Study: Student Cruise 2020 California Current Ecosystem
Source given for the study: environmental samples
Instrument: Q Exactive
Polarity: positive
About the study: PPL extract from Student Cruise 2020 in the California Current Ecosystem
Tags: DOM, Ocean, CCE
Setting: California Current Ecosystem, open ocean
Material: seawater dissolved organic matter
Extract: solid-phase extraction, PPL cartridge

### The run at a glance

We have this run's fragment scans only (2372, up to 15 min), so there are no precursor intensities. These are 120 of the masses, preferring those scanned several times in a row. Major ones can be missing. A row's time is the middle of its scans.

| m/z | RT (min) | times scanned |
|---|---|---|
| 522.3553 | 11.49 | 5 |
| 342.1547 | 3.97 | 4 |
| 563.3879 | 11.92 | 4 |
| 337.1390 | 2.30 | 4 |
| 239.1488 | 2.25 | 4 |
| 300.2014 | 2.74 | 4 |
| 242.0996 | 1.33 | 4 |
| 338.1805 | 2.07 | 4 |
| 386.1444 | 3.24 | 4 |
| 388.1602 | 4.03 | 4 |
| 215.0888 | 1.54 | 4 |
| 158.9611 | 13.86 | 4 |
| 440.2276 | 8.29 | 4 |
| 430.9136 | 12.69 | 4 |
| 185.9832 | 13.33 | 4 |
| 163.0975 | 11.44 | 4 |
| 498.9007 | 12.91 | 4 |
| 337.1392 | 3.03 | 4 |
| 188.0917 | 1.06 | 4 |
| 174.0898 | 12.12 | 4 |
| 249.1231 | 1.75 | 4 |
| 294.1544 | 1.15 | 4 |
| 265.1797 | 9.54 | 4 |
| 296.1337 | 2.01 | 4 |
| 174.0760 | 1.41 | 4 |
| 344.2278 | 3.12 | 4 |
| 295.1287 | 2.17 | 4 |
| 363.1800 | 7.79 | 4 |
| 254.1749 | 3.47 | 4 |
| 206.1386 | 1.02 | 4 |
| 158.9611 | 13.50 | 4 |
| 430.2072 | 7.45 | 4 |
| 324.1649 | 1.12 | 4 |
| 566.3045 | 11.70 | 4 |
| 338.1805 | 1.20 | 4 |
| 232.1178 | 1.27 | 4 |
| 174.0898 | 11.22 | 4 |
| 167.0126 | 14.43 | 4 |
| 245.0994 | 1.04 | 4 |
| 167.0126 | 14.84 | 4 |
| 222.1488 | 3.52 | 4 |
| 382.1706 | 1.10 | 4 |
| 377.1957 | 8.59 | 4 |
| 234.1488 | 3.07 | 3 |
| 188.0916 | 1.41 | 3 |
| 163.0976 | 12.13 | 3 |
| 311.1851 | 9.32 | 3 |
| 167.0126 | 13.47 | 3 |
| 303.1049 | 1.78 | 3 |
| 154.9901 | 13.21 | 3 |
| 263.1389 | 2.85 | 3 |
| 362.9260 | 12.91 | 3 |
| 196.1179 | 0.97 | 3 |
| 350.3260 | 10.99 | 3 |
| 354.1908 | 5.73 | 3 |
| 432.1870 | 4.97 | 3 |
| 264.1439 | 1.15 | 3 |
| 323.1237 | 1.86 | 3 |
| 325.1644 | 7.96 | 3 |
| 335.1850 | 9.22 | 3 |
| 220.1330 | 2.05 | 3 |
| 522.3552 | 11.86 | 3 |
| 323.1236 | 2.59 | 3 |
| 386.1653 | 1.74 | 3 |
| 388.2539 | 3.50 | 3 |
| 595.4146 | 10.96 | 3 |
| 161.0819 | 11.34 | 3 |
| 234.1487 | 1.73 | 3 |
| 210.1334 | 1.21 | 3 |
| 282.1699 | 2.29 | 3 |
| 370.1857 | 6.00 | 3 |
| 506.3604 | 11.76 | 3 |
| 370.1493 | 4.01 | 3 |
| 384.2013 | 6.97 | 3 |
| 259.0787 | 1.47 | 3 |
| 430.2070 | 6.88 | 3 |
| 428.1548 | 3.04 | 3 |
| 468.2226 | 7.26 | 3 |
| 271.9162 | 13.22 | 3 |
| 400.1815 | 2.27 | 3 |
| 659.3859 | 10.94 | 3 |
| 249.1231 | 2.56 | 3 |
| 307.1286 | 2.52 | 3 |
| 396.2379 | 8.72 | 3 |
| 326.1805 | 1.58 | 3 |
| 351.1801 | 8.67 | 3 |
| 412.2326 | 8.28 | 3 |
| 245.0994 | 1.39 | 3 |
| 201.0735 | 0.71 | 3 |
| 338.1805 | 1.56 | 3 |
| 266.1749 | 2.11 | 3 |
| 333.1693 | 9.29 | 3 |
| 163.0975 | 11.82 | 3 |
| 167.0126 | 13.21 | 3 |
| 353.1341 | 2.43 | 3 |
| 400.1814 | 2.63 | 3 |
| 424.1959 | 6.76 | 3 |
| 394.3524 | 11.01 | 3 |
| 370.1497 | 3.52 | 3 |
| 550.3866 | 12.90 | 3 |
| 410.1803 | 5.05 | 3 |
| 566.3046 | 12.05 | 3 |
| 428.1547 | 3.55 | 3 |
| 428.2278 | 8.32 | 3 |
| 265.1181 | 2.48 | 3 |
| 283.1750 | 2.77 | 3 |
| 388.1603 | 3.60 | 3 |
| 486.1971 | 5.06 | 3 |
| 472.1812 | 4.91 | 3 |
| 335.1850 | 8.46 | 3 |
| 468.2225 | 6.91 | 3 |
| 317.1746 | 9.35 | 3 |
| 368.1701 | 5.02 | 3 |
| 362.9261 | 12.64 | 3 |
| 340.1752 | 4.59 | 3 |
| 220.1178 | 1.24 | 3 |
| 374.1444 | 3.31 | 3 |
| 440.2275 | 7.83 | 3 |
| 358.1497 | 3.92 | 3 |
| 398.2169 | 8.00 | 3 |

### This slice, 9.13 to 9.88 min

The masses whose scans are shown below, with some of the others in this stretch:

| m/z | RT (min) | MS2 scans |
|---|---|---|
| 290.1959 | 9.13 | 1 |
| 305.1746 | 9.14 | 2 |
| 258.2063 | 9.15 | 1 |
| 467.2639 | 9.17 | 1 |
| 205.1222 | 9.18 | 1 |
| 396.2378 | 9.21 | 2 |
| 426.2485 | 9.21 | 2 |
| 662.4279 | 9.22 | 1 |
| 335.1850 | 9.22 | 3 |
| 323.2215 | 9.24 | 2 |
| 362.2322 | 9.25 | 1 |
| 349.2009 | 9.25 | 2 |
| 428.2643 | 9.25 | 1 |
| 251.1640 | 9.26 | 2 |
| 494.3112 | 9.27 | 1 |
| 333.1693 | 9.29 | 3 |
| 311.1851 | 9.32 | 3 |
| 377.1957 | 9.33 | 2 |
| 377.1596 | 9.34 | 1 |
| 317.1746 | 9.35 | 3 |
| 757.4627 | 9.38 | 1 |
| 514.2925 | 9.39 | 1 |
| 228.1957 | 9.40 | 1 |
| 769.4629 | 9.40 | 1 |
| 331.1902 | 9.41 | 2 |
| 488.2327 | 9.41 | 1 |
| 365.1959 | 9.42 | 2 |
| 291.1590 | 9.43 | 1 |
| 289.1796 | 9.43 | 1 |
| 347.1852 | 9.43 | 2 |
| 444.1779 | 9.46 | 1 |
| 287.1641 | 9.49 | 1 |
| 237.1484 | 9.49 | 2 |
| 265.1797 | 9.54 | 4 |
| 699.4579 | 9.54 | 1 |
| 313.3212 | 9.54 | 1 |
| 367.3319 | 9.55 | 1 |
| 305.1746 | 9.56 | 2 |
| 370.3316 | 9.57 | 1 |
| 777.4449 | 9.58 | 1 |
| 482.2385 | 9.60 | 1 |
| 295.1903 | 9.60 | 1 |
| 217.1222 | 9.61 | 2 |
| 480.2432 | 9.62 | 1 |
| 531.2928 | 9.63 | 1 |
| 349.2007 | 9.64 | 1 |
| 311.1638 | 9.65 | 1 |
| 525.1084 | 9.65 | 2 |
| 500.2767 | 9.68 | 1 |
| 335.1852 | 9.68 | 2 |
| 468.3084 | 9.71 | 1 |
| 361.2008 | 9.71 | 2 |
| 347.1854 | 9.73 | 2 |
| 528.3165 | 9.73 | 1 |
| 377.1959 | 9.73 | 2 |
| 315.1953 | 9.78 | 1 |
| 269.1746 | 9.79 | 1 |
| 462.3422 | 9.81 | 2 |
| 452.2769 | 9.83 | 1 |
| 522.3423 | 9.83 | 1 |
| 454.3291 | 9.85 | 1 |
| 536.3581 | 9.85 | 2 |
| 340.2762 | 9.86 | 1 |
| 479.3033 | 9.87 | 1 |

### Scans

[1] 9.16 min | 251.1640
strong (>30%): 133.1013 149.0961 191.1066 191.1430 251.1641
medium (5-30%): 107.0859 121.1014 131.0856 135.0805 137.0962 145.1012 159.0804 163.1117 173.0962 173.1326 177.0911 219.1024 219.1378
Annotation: Likely formula C15H22O3 ([M+H]+, ion C15H23O3+). Estimated probability 0.87.
Peaks: 251.1641: C15H23O3+ (precursor); 219.1378: C14H19O2+ (loss of CH4O); 191.1430: C13H19O+ (loss of C2H4O2); 191.1066: C12H15O2+ (loss of C3H8O); 177.0911: C11H13O2+ (loss of C4H10O); 173.1326: C13H17+ (loss of C2H6O3); 173.0962: C12H13O+; 163.1117: C11H15O+ (loss of C4H8O2); 149.0961: C10H13O+ (loss of C5H10O2); 145.1012: C11H13+ (loss of C4H10O3); 137.0962: C9H13O+ (loss of C6H10O2); 135.0805: C9H11O+ (loss of C6H12O2); 133.1013: C10H13+ (loss of C5H10O3); 131.0856: C10H11+ (loss of C5H12O3); 121.1014: C9H13+ (loss of C6H10O3); 107.0859: C8H11+ (loss of C7H12O3)

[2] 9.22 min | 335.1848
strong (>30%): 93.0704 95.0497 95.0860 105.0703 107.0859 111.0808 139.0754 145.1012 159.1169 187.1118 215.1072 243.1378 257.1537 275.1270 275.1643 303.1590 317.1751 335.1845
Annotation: Ion formula C19H27O5+; adduct and structure open. Estimated probability 0.99.
Peaks: 335.1845: C19H27O5+ (precursor); 317.1751: C19H25O4+ (loss of H2O); 303.1590: C18H23O4+ (loss of CH4O); 275.1643: C17H23O3+ (loss of C2H4O2); 257.1537: C17H21O2+ (loss of C2H6O3); 243.1378: C16H19O2+ (loss of C3H8O3); 215.1072: C14H15O2+ (loss of C5H12O3); 187.1118: C13H15O+ (loss of C6H12O4); 159.1169: C12H15+ (loss of C7H12O5); 145.1012: C11H13+ (loss of C8H14O5); 139.0754: C8H11O2+ (loss of C11H16O3); 111.0808: C7H11O+; 107.0859: C8H11+; 105.0703: C8H9+; 95.0860: C7H11+; 95.0497: C6H7O+; 93.0704: C7H9+

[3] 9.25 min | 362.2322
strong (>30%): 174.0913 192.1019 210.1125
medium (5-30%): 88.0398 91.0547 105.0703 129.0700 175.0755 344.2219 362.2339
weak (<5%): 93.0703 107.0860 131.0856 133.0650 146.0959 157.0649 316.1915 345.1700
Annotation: Ion formula C21H32NO4+; adduct and structure open. Estimated probability 0.99.
Peaks: 362.2339: C21H32NO4+ (precursor); 344.2219: C21H30NO3+ (loss of H2O); 210.1125: C11H16NO3+ (loss of C10H16O); 192.1019: C11H14NO2+ (loss of C10H18O2); 175.0755: C11H11O2+ (loss of C10H21NO2); 174.0913: C11H12NO+ (loss of C10H20O3); 133.0650: C9H9O+; 129.0700: C10H9+; 105.0703: C8H9+; 91.0547: C7H7+; 88.0398: C3H6NO2+

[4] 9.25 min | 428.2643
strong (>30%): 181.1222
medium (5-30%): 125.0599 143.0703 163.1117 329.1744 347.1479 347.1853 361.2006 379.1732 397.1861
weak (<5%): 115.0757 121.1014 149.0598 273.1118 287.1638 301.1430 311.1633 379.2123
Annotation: Likely formula C22H34O7 ([M+NH4]+, ion C22H38NO7+). Estimated probability 0.86.
Peaks: 379.2123: C21H31O6+; 347.1853: C20H27O5+; 181.1222: C11H17O2+; 163.1117: C11H15O+; 149.0598: C9H9O2+; 143.0703: C7H11O3+; 125.0599: C7H9O2+; 121.1014: C9H13+; 115.0757: C6H11O2+

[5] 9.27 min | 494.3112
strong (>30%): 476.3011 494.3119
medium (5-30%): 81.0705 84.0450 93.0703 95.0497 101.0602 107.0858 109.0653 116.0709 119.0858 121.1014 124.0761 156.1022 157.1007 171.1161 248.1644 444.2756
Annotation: Ion formula C27H44NO7+; adduct and structure open. Estimated probability 1.00.
Peaks: 494.3119: C27H44NO7+ (precursor); 476.3011: C27H42NO6+ (loss of H2O); 444.2756: C26H38NO5+; 248.1644: C15H22NO2+; 157.1007: C12H13+; 156.1022: C8H14NO2+; 124.0761: C7H10NO+; 121.1014: C9H13+; 119.0858: C9H11+; 116.0709: C5H10NO2+; 109.0653: C7H9O+; 107.0858: C8H11+; 101.0602: C5H9O2+; 95.0497: C6H7O+; 93.0703: C7H9+; 84.0450: C4H6NO+; 81.0705: C6H9+

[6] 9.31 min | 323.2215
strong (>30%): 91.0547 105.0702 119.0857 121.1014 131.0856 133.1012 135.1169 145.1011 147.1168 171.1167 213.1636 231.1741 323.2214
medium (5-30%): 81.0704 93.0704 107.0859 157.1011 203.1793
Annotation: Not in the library, but it fragments like Dehydroepiandrosterone (CC12CCC3C(CC=C4CC(O)CCC43C)C1CCC2=O) offset by +34.0055 = +H2O2. So [M+H]+ of C19H30O4. Treat the relationship as a lead only.
Peaks: 323.2214: C19H31O4+ (precursor); 231.1741: C16H23O+ (loss of C3H8O3); 213.1636: C16H21+; 171.1167: C13H15+; 157.1011: C12H13+; 147.1168: C11H15+ (loss of C8H16O4); 145.1011: C11H13+ (loss of C8H18O4); 135.1169: C10H15+ (loss of C9H16O4); 133.1012: C10H13+ (loss of C9H18O4); 131.0856: C10H11+ (loss of C9H20O4); 121.1014: C9H13+; 119.0857: C9H11+; 107.0859: C8H11+; 105.0702: C8H9+; 93.0704: C7H9+; 91.0547: C7H7+; 81.0704: C6H9+

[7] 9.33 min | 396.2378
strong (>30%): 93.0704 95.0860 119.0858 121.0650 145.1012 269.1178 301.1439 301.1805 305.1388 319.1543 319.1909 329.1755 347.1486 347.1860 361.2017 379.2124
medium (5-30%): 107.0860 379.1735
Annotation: Ion formula C21H34NO6+; adduct and structure open. Estimated probability 1.00.
Peaks: 379.2124: C21H31O6+ (loss of NH3); 361.2017: C21H29O5+ (loss of H2O + NH3); 347.1860: C20H27O5+; 329.1755: C20H25O4+; 319.1909: C19H27O4+ (loss of C2H7NO2); 319.1543: C18H23O5+; 301.1805: C19H25O3+; 301.1439: C18H21O4+; 145.1012: C11H13+; 121.0650: C8H9O+; 119.0858: C9H11+; 107.0860: C8H11+; 95.0860: C7H11+; 93.0704: C7H9+

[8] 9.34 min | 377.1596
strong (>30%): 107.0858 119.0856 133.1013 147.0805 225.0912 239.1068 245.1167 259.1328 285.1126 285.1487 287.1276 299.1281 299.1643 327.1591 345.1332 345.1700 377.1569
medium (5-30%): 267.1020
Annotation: Likely formula C20H24O7 ([M+H]+, ion C20H25O7+). Estimated probability 0.79.
Peaks: 377.1569: C20H25O7+ (precursor); 345.1332: C19H21O6+ (loss of CH4O); 299.1643: C19H23O3+ (loss of CH2O4); 299.1281: C18H19O4+ (loss of C2H6O3); 287.1276: C17H19O4+ (loss of C3H6O3); 285.1487: C18H21O3+ (loss of C2H4O4); 285.1126: C17H17O4+ (loss of C3H8O3); 267.1020: C17H15O3+; 259.1328: C16H19O3+ (loss of C4H6O4); 239.1068: C16H15O2+ (loss of C4H10O5); 225.0912: C15H13O2+ (loss of C5H12O5); 147.0805: C10H11O+; 133.1013: C10H13+; 119.0856: C9H11+; 107.0858: C8H11+

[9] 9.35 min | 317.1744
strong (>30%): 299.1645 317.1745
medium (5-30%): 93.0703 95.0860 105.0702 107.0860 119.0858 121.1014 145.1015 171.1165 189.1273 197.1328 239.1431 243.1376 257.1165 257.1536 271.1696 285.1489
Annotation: Ion formula C19H25O4+; adduct and structure open. Estimated probability 0.99.
Peaks: 317.1745: C19H25O4+ (precursor); 299.1645: C19H23O3+ (loss of H2O); 285.1489: C18H21O3+ (loss of CH4O); 271.1696: C18H23O2+ (loss of CH2O2); 257.1536: C17H21O2+ (loss of C2H4O2); 239.1431: C17H19O+ (loss of C2H6O3); 197.1328: C15H17+ (loss of C4H8O4); 189.1273: C13H17O+ (loss of C6H8O3); 171.1165: C13H15+ (loss of C6H10O4); 145.1015: C11H13+ (loss of C8H12O4); 121.1014: C9H13+ (loss of C10H12O4); 119.0858: C9H11+ (loss of C10H14O4); 107.0860: C8H11+; 105.0702: C8H9+; 95.0860: C7H11+; 93.0703: C7H9+

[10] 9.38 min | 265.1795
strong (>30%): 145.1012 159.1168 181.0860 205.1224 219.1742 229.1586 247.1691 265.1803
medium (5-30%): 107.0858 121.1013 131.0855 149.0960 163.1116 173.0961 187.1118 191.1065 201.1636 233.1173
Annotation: Likely formula C16H24O3 ([M+H]+, ion C16H25O3+). Estimated probability 0.87.
Peaks: 265.1803: C16H25O3+ (precursor); 247.1691: C16H23O2+ (loss of H2O); 229.1586: C16H21O+ (loss of 2 H2O); 219.1742: C15H23O+ (loss of CH2O2); 205.1224: C13H17O2+ (loss of C3H8O); 201.1636: C15H21+ (loss of CH2O2 + H2O); 191.1065: C12H15O2+ (loss of C4H10O); 187.1118: C13H15O+; 181.0860: C10H13O3+ (loss of C6H12); 163.1116: C11H15O+ (loss of C5H10O2); 159.1168: C12H15+ (loss of C4H10O3); 149.0960: C10H13O+ (loss of C6H12O2); 145.1012: C11H13+ (loss of C5H12O3); 131.0855: C10H11+ (loss of C6H14O3); 121.1013: C9H13+ (loss of C7H12O3); 107.0858: C8H11+ (loss of C8H14O3)

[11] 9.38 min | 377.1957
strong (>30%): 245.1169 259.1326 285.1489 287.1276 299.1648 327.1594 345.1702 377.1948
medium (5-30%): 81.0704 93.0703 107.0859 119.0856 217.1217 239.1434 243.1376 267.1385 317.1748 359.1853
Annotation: Ion formula C21H29O6+; adduct and structure open. Estimated probability 1.00.
Peaks: 377.1948: C21H29O6+ (precursor); 359.1853: C21H27O5+ (loss of H2O); 345.1702: C20H25O5+ (loss of CH4O); 327.1594: C20H23O4+; 317.1748: C19H25O4+ (loss of C2H4O2); 299.1648: C19H23O3+ (loss of C2H6O3); 287.1276: C17H19O4+ (loss of C4H10O2); 285.1489: C18H21O3+ (loss of C3H8O3); 267.1385: C18H19O2+; 239.1434: C17H19O+ (loss of C4H10O5); 119.0856: C9H11+; 107.0859: C8H11+; 93.0703: C7H9+; 81.0704: C6H9+

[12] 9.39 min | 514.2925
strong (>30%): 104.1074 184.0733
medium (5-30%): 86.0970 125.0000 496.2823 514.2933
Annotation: Lipid: LPC 18:5 (C26H44NO7P, [M+H]+).
Peaks: 514.2933: C26H45NO7P+ (precursor); 496.2823: C26H43NO6P+ (loss of H2O); 184.0733: C5H15NO4P+; 125.0000: C2H6O4P+; 104.1074: C5H14NO+; 86.0970: C5H12N+

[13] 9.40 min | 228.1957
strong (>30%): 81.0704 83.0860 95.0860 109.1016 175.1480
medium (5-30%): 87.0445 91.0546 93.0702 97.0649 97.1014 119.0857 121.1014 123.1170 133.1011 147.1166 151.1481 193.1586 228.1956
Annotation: Ion formula C13H26NO2+; adduct and structure open. Estimated probability 1.00.
Peaks: 228.1956: C13H26NO2+ (precursor); 193.1586: C13H21O+ (loss of H2O + NH3); 175.1480: C13H19+ (loss of 2 H2O + NH3); 151.1481: C11H19+ (loss of C2H7NO2); 147.1166: C11H15+; 133.1011: C10H13+; 123.1170: C9H15+ (loss of C4H11NO2); 121.1014: C9H13+; 119.0857: C9H11+; 109.1016: C8H13+ (loss of C5H13NO2); 97.1014: C7H13+ (loss of C6H13NO2); 97.0649: C6H9O+ (loss of C7H17NO); 95.0860: C7H11+ (loss of C6H15NO2); 93.0702: C7H9+; 91.0546: C7H7+; 87.0445: C4H7O2+ (loss of C9H19N); 83.0860: C6H11+ (loss of C7H15NO2); 81.0704: C6H9+ (loss of C7H17NO2)

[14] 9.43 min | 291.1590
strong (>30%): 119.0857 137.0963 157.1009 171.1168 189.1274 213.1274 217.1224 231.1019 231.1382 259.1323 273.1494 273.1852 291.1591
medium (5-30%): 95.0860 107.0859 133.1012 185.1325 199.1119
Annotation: Ion formula C17H23O4+; adduct and structure open. Estimated probability 0.99.
Peaks: 291.1591: C17H23O4+ (precursor); 273.1494: C17H21O3+ (loss of H2O); 231.1382: C15H19O2+ (loss of C2H4O2); 231.1019: C14H15O3+ (loss of C3H8O); 217.1224: C14H17O2+ (loss of C3H6O2); 213.1274: C15H17O+ (loss of C2H6O3); 199.1119: C14H15O+ (loss of C3H8O3); 189.1274: C13H17O+ (loss of C4H6O3); 185.1325: C14H17+ (loss of C3H6O4); 171.1168: C13H15+ (loss of C4H8O4); 157.1009: C12H13+ (loss of C5H10O4); 137.0963: C9H13O+ (loss of C8H10O3); 133.1012: C10H13+ (loss of C7H10O4); 119.0857: C9H11+ (loss of C8H12O4); 107.0859: C8H11+ (loss of C9H12O4); 95.0860: C7H11+ (loss of C10H12O4)

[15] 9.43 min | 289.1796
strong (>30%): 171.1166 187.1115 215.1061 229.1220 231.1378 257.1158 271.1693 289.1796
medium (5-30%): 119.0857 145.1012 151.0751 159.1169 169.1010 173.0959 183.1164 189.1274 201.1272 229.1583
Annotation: Ion formula C18H25O3+; adduct and structure open. Estimated probability 0.99.
Peaks: 289.1796: C18H25O3+ (precursor); 271.1693: C18H23O2+ (loss of H2O); 231.1378: C15H19O2+ (loss of C3H6O); 229.1220: C15H17O2+ (loss of C3H8O); 201.1272: C14H17O+ (loss of C4H8O2); 189.1274: C13H17O+ (loss of C5H8O2); 187.1115: C13H15O+ (loss of C5H10O2); 173.0959: C12H13O+ (loss of C6H12O2); 171.1166: C13H15+ (loss of C5H10O3); 169.1010: C13H13+ (loss of C5H12O3); 159.1169: C12H15+ (loss of C6H10O3); 151.0751: C9H11O2+ (loss of C9H14O); 145.1012: C11H13+ (loss of C7H12O3); 119.0857: C9H11+ (loss of C9H14O3)

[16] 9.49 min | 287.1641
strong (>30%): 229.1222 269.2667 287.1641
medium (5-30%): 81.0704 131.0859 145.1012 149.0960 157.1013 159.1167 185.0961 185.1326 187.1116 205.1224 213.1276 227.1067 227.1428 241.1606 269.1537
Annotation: Ion formula C18H23O3+; adduct and structure open. Estimated probability 1.00.
Peaks: 287.1641: C18H23O3+ (precursor); 269.1537: C18H21O2+ (loss of H2O); 229.1222: C15H17O2+ (loss of C3H6O); 227.1428: C16H19O+ (loss of C2H4O2); 227.1067: C15H15O2+ (loss of C3H8O); 213.1276: C15H17O+ (loss of C3H6O2); 205.1224: C13H17O2+ (loss of C5H6O); 187.1116: C13H15O+ (loss of C5H8O2); 185.1326: C14H17+ (loss of C4H6O3); 185.0961: C13H13O+ (loss of C5H10O2); 159.1167: C12H15+ (loss of C6H8O3); 157.1013: C12H13+ (loss of C6H10O3); 149.0960: C10H13O+ (loss of C8H10O2); 145.1012: C11H13+ (loss of C7H10O3); 131.0859: C10H11+ (loss of C8H12O3); 81.0704: C6H9+

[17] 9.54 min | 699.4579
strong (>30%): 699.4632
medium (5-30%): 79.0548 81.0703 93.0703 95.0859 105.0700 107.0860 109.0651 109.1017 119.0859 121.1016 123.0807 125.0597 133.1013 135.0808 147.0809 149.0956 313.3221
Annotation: Tentative composition C40H63N2O8+. Estimated probability 0.54.
Peaks: 699.4632: C40H63N2O8+ (precursor); 313.3221: C19H41N2O+; 149.0956: C10H13O+; 147.0809: C10H11O+; 135.0808: C9H11O+; 133.1013: C10H13+; 125.0597: C7H9O2+; 123.0807: C8H11O+; 121.1016: C9H13+; 119.0859: C9H11+; 109.1017: C8H13+; 109.0651: C7H9O+; 107.0860: C8H11+; 105.0700: C8H9+; 95.0859: C7H11+; 93.0703: C7H9+; 81.0703: C6H9+; 79.0548: C6H7+

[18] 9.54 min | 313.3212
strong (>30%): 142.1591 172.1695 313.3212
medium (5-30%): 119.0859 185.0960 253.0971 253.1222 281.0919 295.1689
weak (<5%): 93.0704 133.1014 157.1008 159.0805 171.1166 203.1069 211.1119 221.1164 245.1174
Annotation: Likely formula C19H40N2O ([M+H]+, ion C19H41N2O+). Estimated probability 0.74.
Peaks: 313.3212: C19H41N2O+ (precursor); 172.1695: C10H22NO+ (loss of C9H19N); 142.1591: C9H20N+ (loss of C10H21NO); 133.1014: C10H13+; 119.0859: C9H11+; 93.0704: C7H9+

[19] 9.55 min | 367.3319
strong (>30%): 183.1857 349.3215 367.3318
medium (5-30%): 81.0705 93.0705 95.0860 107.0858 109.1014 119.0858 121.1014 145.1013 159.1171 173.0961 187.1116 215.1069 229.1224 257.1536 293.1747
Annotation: Ion formula C22H43N2O2+; adduct and structure open. A better scan would help confirm this. Estimated probability 0.95.
Peaks: 367.3318: C22H43N2O2+ (precursor); 349.3215: C22H41N2O+ (loss of H2O); 187.1116: C13H15O+; 183.1857: C11H23N2+ (loss of C11H20O2); 173.0961: C12H13O+; 159.1171: C12H15+; 145.1013: C11H13+; 121.1014: C9H13+; 119.0858: C9H11+; 109.1014: C8H13+; 107.0858: C8H11+; 95.0860: C7H11+; 93.0705: C7H9+; 81.0705: C6H9+

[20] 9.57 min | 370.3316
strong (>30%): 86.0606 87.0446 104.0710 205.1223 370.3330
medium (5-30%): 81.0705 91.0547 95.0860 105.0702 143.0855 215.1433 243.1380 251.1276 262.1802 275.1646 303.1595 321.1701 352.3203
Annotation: Likely formula C22H43NO3 ([M+H]+, ion C22H44NO3+). Estimated probability 0.86.
Peaks: 370.3330: C22H44NO3+ (precursor); 143.0855: C11H11+; 105.0702: C8H9+; 104.0710: C4H10NO2+; 95.0860: C7H11+; 91.0547: C7H7+; 87.0446: C4H7O2+; 86.0606: C4H8NO+; 81.0705: C6H9+

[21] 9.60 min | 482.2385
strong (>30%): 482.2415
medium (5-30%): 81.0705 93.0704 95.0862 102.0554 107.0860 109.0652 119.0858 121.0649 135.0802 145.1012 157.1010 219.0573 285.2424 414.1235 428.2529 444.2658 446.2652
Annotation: Ion formula C24H36NO9+; adduct and structure open. A better scan would help confirm this. Estimated probability 0.92.
Peaks: 482.2415: C24H36NO9+ (precursor); 157.1010: C12H13+; 145.1012: C11H13+; 135.0802: C9H11O+; 121.0649: C8H9O+; 119.0858: C9H11+; 109.0652: C7H9O+; 107.0860: C8H11+; 95.0862: C7H11+; 93.0704: C7H9+; 81.0705: C6H9+

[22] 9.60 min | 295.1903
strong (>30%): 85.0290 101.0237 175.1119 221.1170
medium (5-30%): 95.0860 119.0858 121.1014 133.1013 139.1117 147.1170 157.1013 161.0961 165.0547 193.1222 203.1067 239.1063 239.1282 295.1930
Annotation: Likely formula C17H26O4 ([M+H]+, ion C17H27O4+). Estimated probability 0.83.
Peaks: 295.1930: C17H27O4+ (precursor); 239.1282: C13H19O4+ (loss of C4H8); 221.1170: C13H17O3+ (loss of C4H10O); 193.1222: C12H17O2+ (loss of C5H10O2); 175.1119: C12H15O+ (loss of C5H12O3); 165.0547: C9H9O3+ (loss of C8H18O); 161.0961: C11H13O+ (loss of C6H14O3); 157.1013: C12H13+; 147.1170: C11H15+ (loss of C6H12O4); 139.1117: C9H15O+ (loss of C8H12O3); 133.1013: C10H13+ (loss of C7H14O4); 121.1014: C9H13+ (loss of C8H14O4); 119.0858: C9H11+ (loss of C8H16O4); 101.0237: C4H5O3+ (loss of C13H22O); 95.0860: C7H11+; 85.0290: C4H5O2+

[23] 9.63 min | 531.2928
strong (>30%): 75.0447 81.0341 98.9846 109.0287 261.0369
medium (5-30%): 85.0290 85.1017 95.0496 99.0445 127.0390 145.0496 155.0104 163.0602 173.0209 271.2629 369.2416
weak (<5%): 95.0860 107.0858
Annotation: Tentatively the lipid LPI O-14:0 (C23H47O11P, [M+H]+). Estimated probability 0.66.
Peaks: 369.2416: C17H38O6P+ (loss of C6H10O5); 261.0369: C6H14O9P+; 173.0209: C3H10O6P+; 163.0602: C6H11O5+; 155.0104: C3H8O5P+; 145.0496: C6H9O4+; 127.0390: C6H7O3+; 109.0287: C6H5O2+; 107.0858: C8H11+; 99.0445: C5H7O2+; 98.9846: H4O4P+; 95.0860: C7H11+; 95.0496: C6H7O+; 85.1017: C6H13+; 85.0290: C4H5O2+; 81.0341: C5H5O+; 75.0447: C3H7O2+

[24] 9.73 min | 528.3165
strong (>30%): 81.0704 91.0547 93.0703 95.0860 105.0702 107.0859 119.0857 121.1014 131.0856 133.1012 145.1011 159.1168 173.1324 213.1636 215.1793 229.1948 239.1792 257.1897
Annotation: Tentative composition C27H46NO9+. Estimated probability 0.60.
Peaks: 239.1792: C18H23+; 229.1948: C17H25+; 215.1793: C16H23+; 213.1636: C16H21+; 173.1324: C13H17+; 159.1168: C12H15+; 145.1011: C11H13+; 133.1012: C10H13+; 131.0856: C10H11+; 121.1014: C9H13+; 119.0857: C9H11+; 107.0859: C8H11+; 105.0702: C8H9+; 95.0860: C7H11+; 93.0703: C7H9+; 91.0547: C7H7+; 81.0704: C6H9+

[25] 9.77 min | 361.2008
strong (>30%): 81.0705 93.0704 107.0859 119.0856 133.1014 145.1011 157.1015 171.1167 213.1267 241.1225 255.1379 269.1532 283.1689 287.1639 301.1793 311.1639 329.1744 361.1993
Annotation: Ion formula C21H29O5+; adduct and structure open. Estimated probability 1.00.
Peaks: 361.1993: C21H29O5+ (precursor); 311.1639: C20H23O3+; 255.1379: C17H19O2+ (loss of C4H10O3); 241.1225: C16H17O2+ (loss of C5H12O3); 171.1167: C13H15+ (loss of C8H14O5); 157.1015: C12H13+; 145.1011: C11H13+; 133.1014: C10H13+; 119.0856: C9H11+; 107.0859: C8H11+; 93.0704: C7H9+; 81.0705: C6H9+

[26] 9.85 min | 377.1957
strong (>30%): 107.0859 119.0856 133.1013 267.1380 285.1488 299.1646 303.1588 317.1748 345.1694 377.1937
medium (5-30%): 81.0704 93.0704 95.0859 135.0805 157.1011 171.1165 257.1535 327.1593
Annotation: Mass differences fit C2H4O2 to 317.1748. Low-mass fragments fit 157.1011 C12H13+, 135.0805 C9H11O+, 133.1013 C10H13+, 119.0856 C9H11+, 107.0859 C8H11+, 95.0859 C7H11+, 93.0704 C7H9+, 81.0704 C6H9+.

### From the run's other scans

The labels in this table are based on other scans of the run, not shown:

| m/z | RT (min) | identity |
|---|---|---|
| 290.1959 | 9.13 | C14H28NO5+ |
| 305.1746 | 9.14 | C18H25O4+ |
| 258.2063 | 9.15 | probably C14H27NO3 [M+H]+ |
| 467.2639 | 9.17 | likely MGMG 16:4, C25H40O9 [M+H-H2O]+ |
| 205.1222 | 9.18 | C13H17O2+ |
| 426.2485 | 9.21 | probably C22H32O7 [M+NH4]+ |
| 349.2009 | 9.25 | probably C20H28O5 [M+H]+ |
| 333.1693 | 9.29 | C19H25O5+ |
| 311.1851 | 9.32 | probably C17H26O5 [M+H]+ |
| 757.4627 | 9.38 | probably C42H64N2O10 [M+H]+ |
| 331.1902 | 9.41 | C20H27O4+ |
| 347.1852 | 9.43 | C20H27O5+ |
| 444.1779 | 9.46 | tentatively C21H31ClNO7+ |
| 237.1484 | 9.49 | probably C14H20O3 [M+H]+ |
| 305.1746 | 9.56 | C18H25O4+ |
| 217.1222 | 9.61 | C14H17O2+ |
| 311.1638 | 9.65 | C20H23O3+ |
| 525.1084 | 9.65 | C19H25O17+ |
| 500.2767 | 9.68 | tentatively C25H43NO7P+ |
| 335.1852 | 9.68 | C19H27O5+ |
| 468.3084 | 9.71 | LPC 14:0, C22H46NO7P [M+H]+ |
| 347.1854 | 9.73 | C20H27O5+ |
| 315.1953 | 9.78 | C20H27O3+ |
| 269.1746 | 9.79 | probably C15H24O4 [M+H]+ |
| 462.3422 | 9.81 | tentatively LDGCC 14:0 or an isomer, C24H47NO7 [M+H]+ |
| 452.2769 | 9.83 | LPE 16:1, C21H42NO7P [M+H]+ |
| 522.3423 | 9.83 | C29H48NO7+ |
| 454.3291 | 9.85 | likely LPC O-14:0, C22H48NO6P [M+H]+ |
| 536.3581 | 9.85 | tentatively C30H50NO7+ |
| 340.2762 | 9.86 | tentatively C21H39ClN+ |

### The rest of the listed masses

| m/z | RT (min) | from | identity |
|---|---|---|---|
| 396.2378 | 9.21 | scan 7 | C21H34NO6+ |
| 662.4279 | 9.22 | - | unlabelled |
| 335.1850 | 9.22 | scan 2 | C19H27O5+ |
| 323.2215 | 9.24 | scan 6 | probably C19H30O4 [M+H]+ |
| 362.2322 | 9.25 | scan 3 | C21H32NO4+ |
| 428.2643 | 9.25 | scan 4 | probably C22H34O7 [M+NH4]+ |
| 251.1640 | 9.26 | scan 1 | probably C15H22O3 [M+H]+ |
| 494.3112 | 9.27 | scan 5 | C27H44NO7+ |
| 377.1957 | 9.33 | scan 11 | C21H29O6+ |
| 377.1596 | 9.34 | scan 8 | probably C20H24O7 [M+H]+ |
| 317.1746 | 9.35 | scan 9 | C19H25O4+ |
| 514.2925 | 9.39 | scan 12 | LPC 18:5, C26H44NO7P [M+H]+ |
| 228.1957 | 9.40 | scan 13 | C13H26NO2+ |
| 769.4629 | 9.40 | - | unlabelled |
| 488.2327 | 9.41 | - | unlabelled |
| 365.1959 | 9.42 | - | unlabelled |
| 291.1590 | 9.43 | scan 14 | C17H23O4+ |
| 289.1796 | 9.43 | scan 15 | C18H25O3+ |
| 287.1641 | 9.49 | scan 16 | C18H23O3+ |
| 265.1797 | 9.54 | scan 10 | probably C16H24O3 [M+H]+ |
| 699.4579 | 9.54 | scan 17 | tentatively C40H63N2O8+ |
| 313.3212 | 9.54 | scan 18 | probably C19H40N2O [M+H]+ |
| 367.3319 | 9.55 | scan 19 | probably C22H43N2O2+ |
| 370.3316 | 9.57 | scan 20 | probably C22H43NO3 [M+H]+ |
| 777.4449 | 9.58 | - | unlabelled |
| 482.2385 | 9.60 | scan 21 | probably C24H36NO9+ |
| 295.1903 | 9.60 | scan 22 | probably C17H26O4 [M+H]+ |
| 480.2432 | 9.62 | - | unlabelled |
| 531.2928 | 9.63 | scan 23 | tentatively LPI O-14:0, C23H47O11P [M+H]+ |
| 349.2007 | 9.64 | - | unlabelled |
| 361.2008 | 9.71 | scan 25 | C21H29O5+ |
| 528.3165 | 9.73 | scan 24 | tentatively C27H46NO9+ |
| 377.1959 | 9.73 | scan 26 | unlabelled |
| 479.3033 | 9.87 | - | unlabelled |